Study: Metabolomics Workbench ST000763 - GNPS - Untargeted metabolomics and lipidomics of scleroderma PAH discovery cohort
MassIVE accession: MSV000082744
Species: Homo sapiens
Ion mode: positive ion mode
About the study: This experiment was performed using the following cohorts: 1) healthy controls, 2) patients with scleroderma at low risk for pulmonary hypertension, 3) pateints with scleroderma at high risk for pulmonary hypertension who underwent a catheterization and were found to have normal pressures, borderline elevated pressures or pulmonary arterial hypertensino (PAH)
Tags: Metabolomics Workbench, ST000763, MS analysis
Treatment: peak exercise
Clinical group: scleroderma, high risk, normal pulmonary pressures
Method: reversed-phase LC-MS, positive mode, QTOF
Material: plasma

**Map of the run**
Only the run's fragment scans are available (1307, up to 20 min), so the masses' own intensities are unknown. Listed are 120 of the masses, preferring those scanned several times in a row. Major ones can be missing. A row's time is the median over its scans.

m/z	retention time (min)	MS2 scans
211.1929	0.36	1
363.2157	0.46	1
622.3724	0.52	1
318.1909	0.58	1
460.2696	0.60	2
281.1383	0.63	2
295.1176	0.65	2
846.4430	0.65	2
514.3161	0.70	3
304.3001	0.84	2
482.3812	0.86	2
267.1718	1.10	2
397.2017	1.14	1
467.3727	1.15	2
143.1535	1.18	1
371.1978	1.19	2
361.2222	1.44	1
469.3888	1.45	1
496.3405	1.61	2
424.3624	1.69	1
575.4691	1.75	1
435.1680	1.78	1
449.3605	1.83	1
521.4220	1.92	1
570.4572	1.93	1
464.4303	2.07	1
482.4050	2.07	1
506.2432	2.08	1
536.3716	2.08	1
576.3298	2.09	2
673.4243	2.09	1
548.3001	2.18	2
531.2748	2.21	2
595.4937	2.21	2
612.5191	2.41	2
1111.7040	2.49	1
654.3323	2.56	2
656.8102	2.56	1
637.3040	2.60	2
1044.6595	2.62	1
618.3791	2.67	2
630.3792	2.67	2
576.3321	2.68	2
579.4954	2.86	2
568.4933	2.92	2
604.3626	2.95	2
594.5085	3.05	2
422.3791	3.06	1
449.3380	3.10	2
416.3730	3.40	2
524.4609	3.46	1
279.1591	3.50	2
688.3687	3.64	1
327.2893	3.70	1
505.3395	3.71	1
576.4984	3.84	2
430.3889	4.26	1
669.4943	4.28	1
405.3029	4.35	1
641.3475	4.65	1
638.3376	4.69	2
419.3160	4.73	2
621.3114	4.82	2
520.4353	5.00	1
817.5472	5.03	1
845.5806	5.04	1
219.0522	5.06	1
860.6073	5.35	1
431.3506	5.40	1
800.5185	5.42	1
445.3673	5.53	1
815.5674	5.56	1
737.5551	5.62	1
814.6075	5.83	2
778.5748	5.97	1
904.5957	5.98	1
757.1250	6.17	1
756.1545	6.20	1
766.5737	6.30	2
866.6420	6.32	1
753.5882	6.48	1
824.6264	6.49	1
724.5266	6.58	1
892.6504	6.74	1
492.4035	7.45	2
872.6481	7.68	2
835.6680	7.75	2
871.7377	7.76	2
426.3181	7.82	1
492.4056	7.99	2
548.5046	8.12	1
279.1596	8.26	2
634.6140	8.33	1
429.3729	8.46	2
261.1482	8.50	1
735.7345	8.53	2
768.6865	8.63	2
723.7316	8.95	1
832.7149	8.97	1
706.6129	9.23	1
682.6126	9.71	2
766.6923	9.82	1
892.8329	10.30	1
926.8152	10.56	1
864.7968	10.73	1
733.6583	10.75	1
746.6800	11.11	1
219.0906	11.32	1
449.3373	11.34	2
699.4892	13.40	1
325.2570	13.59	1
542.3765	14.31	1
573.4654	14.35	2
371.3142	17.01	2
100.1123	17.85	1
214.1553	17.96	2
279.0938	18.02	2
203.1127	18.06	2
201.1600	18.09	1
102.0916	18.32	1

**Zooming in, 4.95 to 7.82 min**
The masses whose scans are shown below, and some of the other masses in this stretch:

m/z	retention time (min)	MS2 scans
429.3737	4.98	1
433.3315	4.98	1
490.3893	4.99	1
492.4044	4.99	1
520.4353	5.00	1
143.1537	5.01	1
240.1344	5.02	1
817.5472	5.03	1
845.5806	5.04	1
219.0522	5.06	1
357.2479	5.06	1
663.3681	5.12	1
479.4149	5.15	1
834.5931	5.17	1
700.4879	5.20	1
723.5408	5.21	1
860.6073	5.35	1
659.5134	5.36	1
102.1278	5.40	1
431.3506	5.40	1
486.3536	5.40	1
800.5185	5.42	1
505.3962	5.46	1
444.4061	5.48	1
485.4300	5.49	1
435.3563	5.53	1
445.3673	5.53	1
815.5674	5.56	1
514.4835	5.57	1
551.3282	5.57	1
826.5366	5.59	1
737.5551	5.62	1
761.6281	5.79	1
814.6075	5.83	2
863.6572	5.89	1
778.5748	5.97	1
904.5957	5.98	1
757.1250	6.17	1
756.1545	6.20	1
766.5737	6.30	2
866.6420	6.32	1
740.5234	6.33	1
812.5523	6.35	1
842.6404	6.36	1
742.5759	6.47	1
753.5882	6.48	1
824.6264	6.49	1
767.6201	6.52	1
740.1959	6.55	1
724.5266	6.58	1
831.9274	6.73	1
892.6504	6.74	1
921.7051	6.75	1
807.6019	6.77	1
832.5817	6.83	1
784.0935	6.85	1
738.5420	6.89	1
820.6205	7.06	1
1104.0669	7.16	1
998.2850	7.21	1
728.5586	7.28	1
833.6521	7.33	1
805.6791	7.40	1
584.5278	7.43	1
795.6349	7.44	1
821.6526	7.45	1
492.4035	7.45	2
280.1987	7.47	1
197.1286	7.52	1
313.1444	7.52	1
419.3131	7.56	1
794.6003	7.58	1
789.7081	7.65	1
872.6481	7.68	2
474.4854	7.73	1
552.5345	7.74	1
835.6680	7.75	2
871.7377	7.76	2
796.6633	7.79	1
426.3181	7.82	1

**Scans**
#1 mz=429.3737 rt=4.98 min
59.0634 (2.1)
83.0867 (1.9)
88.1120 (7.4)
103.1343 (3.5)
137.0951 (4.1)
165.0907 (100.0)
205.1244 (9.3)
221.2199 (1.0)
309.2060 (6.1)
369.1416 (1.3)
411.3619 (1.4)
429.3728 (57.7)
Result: Ion formula C29H49O2+; adduct and structure open. This scan alone may not settle the call.
Fragment ions: 165.0907: C10H13O2+ | 429.3728: C29H49O2+ precursor

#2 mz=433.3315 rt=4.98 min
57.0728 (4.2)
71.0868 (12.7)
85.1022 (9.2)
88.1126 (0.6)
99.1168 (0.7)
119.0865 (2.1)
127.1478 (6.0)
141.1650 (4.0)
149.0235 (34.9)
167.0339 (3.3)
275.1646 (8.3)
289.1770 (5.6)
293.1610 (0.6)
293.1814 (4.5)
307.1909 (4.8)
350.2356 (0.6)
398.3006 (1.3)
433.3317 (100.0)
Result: C27H45O4+; most likely C27H44O4 as [M+H]+. No structure assigned. Likely class: Benzene and substituted derivatives. This scan alone may not settle the call.
Fragment ions: 85.1022: C6H13+ | 119.0865: C9H11+ | 127.1478: C9H19+ | 141.1650: C10H21+ | 149.0235: C8H5O3+ | 167.0339: C8H7O4+ | 275.1646: C17H23O3+ | 307.1909: C18H27O4+ | 433.3317: C27H45O4+ precursor

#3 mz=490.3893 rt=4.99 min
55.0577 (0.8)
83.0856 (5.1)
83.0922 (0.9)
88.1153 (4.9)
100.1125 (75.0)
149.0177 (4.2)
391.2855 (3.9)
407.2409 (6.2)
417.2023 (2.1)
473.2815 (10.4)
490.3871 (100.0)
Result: C30H52NO4+; most likely C30H51NO4 as [M+H]+. No structure assigned. Likely class: Steroids and steroid derivatives. This scan alone may not settle the call.
Fragment ions: 83.0856: C6H11+ | 100.1125: C6H14N+ | 391.2855: C24H39O4+ | 490.3871: C30H52NO4+ precursor

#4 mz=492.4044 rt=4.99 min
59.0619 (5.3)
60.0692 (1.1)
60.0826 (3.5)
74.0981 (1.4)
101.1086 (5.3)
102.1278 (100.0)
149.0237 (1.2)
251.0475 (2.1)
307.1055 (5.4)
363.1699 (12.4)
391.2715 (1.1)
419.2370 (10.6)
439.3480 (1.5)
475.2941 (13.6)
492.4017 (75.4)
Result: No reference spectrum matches. Ranked ion formulas (unconfirmed): C30H54NO4+ 0.12. Fragments with one fitting formula: 102.1278 C6H16N+.

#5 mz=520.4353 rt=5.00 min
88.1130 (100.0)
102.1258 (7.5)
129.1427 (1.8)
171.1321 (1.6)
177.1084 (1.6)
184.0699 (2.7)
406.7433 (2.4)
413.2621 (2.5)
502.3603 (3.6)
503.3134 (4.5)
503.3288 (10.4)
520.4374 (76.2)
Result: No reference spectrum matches. Ranked ion formulas (unconfirmed): C32H58NO4+ 0.29. Fragments with one fitting formula: 88.1130 C5H14N+.

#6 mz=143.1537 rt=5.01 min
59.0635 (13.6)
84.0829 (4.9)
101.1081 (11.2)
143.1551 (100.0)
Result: C8H19N2+; most likely C8H18N2 as [M+H]+. No structure assigned.

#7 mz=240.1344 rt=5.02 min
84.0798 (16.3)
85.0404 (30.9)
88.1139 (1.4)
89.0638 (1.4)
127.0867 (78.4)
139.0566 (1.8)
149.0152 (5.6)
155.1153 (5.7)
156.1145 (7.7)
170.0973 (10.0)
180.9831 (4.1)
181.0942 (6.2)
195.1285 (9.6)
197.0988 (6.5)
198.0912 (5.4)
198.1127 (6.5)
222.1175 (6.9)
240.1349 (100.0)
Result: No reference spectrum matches. Ranked ion formulas (unconfirmed): C11H18N3O3+ 0.16. Fragments with one fitting formula: 85.0404 C3H5N2O+.

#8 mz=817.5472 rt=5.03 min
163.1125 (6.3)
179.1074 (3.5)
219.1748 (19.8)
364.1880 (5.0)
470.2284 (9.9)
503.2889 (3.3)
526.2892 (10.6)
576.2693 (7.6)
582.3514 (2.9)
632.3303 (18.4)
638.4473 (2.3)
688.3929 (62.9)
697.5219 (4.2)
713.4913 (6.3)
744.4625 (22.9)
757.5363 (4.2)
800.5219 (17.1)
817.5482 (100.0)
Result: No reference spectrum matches. No confident formula. Precursor loses NH3 to 800.5219. Fragments with one fitting formula: 163.1125 C11H15O+.

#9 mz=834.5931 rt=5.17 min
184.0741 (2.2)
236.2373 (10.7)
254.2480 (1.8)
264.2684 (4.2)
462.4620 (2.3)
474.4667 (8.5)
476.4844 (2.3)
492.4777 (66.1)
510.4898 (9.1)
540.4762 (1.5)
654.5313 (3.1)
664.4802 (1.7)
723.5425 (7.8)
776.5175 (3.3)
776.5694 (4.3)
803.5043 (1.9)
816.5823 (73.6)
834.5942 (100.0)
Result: A weak lead: Hex2Cer 32:1;O2, C44H83NO13, [M+H]+.
Fragment ions: 236.2373: C16H30N+ | 264.2684: C18H34N+ | 474.4667: C32H60NO+ | 492.4777: C32H62NO2+ | 510.4898: C32H64NO3+ | 654.5313: C38H72NO7+ | 723.5425: C42H75O9+ | 776.5175: C40H74NO13+ | 816.5823: C44H82NO12+ | 834.5942: C44H84NO13+ precursor

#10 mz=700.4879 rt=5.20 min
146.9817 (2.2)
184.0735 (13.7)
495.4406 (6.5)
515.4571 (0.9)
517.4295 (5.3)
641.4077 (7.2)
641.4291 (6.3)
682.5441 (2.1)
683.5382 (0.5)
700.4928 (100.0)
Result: Ion formula C36H72NNaO8P+; adduct and structure open. Likely class: Glycerophospholipids. This scan alone may not settle the call.
Fragment ions: 146.9817: C2H5NaO4P+ | 700.4928: C36H72NNaO8P+ precursor

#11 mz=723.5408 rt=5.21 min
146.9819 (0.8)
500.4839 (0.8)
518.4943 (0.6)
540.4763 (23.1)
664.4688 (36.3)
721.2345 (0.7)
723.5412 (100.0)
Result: A weak lead: SM 34:2;O2, C39H77N2O6P, [M+Na]+.
Fragment ions: 664.4688: C36H68NNaO6P+ | 723.5412: C39H77N2NaO6P+ precursor

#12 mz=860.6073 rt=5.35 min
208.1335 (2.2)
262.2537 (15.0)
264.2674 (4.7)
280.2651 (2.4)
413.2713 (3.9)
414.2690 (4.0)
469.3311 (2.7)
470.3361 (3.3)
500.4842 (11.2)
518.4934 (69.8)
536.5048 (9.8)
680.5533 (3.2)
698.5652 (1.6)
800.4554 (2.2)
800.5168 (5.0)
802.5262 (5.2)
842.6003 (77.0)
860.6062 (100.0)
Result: A weak lead: Hex2Cer 34:2;O2, C46H85NO13, [M+H]+.
Fragment ions: 262.2537: C18H32N+ | 413.2713: C26H37O4+ | 414.2690: C18H40NO9+ | 500.4842: C34H62NO+ | 518.4934: C34H64NO2+ | 536.5048: C34H66NO3+ | 842.6003: C46H84NO12+ | 860.6062: C46H86NO13+ precursor

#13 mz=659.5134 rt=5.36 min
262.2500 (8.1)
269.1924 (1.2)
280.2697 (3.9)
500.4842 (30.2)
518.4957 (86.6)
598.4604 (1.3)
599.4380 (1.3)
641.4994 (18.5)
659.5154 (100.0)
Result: A weak lead: PE-Cer 34:2;O2, C36H71N2O6P, [M+H]+.
Fragment ions: 500.4842: C34H62NO+ | 518.4957: C34H64NO2+ | 659.5154: C36H72N2O6P+ precursor

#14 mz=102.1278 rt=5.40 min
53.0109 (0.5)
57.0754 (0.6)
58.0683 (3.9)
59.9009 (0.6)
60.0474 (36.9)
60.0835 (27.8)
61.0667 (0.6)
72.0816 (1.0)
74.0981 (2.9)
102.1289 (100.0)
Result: Tentative composition C6H16N+.

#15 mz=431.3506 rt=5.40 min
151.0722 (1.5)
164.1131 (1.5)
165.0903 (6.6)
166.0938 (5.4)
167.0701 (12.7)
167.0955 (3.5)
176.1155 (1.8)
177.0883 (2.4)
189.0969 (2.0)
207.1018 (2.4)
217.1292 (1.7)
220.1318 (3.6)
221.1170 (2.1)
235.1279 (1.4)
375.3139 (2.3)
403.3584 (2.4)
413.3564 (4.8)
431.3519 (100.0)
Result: Tentative composition C28H47O3+. This scan alone may not settle the call.

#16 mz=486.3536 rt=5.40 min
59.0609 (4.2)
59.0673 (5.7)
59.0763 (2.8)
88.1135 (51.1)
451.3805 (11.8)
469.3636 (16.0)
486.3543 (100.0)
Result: Tentative composition C28H49NNaO4+. Another ion of the same compound would help confirm this.

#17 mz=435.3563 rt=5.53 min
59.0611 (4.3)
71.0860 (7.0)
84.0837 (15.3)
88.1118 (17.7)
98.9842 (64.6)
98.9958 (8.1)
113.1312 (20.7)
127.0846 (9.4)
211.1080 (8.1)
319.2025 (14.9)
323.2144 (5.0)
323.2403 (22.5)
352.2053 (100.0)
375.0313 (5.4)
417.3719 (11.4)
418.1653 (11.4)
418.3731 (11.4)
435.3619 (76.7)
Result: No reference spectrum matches. No confident formula. Fragments with one fitting formula: 88.1118 C5H14N+, 71.0860 C5H11+.

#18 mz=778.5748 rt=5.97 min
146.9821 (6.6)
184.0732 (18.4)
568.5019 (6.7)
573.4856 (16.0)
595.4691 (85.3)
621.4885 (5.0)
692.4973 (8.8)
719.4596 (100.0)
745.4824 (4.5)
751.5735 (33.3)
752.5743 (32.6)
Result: Tentative composition C45H81NO7P+. This spectrum alone may not be enough to confirm it.

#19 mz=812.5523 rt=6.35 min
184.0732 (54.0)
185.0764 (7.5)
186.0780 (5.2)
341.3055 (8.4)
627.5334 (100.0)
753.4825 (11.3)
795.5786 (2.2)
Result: A weak lead: PC O-38:7, C46H80NO7P, [M+Na]+. Another ion of the same compound would help confirm this.
Fragment ions: 341.3055: C21H41O3+ | 753.4825: C43H71NaO7P+

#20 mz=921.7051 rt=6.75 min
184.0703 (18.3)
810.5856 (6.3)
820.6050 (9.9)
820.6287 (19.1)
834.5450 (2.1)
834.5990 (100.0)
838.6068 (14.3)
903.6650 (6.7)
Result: Tentative composition C53H98N2O8P+.
Fragment ions: 820.6287: C51H85N2O4P+• | 834.5990: C48H85NO8P+

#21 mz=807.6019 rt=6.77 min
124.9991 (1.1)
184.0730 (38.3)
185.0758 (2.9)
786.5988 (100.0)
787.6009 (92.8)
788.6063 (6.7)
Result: Tentative composition C46H84N2O7P+. Another ion of the same compound would help confirm this. Some main peaks are unassigned, so the spectrum may be mixed.

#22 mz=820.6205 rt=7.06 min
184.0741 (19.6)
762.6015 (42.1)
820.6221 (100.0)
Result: Tentative composition C48H87NO7P+. This scan alone may not settle the call.

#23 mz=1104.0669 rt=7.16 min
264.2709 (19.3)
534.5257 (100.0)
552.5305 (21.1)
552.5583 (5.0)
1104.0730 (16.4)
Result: Tentative composition C70H139N2O6+. This scan alone may not settle the call. Some main peaks are unassigned, so the spectrum may be mixed.

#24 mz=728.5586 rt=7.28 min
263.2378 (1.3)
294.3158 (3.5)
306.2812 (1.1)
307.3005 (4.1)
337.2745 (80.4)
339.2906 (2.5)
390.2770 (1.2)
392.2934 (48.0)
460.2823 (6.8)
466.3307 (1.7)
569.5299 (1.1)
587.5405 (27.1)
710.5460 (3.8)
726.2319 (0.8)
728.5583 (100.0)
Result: A weak lead: PE O-36:3, C41H78NO7P, [M+H]+.
Fragment ions: 294.3158: C20H40N+ | 307.3005: C21H39O+ | 337.2745: C21H37O3+ | 392.2934: C20H43NO4P+ | 460.2823: C23H43NO6P+ | 587.5405: C39H71O3+ | 728.5583: C41H79NO7P+ precursor

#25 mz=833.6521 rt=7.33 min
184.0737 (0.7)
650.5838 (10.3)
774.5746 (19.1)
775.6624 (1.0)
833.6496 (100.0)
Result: Ion formula C47H91N2NaO6P+; adduct and structure open.

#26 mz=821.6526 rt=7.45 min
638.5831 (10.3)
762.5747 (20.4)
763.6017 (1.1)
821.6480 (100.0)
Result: Ion formula C46H91N2NaO6P+; adduct and structure open. This scan alone may not settle the call.

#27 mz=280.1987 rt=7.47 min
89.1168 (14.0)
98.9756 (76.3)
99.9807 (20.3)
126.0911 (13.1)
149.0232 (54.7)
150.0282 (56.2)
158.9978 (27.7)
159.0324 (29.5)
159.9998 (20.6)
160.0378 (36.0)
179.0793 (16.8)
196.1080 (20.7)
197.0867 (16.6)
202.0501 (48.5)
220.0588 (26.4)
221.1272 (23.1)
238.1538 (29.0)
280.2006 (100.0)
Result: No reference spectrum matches. No confident formula.

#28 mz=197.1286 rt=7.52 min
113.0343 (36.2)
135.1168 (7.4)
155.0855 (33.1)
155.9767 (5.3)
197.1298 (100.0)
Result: Tentative composition C10H17N2O2+. This scan alone may not settle the call.

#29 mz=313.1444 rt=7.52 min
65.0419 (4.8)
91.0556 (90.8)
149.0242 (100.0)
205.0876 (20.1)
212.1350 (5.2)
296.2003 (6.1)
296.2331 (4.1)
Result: Ion formula C19H21O4+; adduct and structure open. This scan alone may not settle the call.

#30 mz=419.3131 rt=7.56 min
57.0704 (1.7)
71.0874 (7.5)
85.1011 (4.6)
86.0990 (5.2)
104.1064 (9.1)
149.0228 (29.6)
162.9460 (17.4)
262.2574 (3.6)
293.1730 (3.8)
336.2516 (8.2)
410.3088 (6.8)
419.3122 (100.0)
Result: Tentative composition C24H44NaO4+.

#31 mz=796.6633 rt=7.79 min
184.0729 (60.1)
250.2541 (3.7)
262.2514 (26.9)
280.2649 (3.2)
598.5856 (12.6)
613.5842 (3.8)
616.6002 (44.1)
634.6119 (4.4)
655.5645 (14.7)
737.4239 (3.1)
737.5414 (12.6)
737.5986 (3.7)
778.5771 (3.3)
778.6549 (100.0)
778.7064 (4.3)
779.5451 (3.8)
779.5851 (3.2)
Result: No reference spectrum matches. No confident formula. Precursor loses H2O to 778.6549, C6H12O6 to 616.6002.

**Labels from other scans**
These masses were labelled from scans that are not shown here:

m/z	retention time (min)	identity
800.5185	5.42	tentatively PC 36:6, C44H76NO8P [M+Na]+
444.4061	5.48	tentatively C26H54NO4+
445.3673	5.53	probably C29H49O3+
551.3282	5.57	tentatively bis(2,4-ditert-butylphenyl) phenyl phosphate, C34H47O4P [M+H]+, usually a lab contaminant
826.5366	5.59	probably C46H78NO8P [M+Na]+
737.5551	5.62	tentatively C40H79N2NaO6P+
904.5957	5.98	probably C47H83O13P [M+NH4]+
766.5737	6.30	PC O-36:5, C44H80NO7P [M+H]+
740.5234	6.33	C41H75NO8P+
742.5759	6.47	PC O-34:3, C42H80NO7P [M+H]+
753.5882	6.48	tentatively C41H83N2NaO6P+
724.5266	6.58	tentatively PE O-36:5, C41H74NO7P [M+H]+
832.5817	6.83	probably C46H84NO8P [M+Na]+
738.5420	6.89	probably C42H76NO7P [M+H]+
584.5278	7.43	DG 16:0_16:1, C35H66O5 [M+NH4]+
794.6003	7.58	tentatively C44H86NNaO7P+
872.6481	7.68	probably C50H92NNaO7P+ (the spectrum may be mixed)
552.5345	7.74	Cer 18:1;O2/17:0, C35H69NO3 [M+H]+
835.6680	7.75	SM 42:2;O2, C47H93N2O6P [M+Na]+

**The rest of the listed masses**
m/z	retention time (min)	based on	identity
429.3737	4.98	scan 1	probably C29H49O2+
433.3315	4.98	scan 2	probably C27H44O4 [M+H]+
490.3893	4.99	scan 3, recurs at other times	probably C30H51NO4 [M+H]+ (perhaps background, or a peak's tail)
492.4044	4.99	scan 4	unlabelled
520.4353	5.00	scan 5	unlabelled
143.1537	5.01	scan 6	probably C8H18N2 [M+H]+
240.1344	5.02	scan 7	unlabelled
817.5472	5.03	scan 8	unlabelled
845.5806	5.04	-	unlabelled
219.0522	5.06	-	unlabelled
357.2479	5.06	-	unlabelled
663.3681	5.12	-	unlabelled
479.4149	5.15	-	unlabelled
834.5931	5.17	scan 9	tentatively Hex2Cer 32:1;O2, C44H83NO13 [M+H]+
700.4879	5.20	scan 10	probably C36H72NNaO8P+
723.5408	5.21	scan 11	tentatively SM 34:2;O2, C39H77N2O6P [M+Na]+
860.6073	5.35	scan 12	tentatively Hex2Cer 34:2;O2, C46H85NO13 [M+H]+
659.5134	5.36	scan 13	tentatively PE-Cer 34:2;O2, C36H71N2O6P [M+H]+
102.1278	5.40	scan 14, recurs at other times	tentatively C6H16N+ (perhaps background, or a peak's tail)
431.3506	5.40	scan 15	tentatively C28H47O3+
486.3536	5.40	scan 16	tentatively C28H49NNaO4+
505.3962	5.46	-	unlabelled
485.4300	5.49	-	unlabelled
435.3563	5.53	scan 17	unlabelled
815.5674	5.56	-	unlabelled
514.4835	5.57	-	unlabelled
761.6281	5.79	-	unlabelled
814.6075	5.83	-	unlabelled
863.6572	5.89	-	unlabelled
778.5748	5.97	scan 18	tentatively C45H81NO7P+
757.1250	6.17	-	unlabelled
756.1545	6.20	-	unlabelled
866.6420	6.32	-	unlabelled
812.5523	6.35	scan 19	tentatively PC O-38:7, C46H80NO7P [M+Na]+
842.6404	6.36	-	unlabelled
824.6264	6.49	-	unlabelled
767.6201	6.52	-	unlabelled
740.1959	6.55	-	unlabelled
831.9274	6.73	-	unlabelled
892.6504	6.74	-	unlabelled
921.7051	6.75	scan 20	tentatively C53H98N2O8P+
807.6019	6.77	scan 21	tentatively C46H84N2O7P+ (the spectrum may be mixed)
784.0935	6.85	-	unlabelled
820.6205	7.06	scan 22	tentatively C48H87NO7P+
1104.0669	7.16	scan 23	tentatively C70H139N2O6+ (the spectrum may be mixed)
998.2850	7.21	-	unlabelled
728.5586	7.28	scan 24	tentatively PE O-36:3, C41H78NO7P [M+H]+
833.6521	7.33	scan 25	probably C47H91N2NaO6P+
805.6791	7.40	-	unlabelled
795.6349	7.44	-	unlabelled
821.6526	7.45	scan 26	probably C46H91N2NaO6P+
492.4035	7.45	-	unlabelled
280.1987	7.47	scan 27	unlabelled
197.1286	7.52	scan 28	tentatively C10H17N2O2+
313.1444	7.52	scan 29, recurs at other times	probably C19H21O4+ (perhaps background, or a peak's tail)
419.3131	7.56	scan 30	tentatively C24H44NaO4+
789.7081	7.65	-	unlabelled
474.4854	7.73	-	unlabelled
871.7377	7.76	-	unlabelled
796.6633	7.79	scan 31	unlabelled
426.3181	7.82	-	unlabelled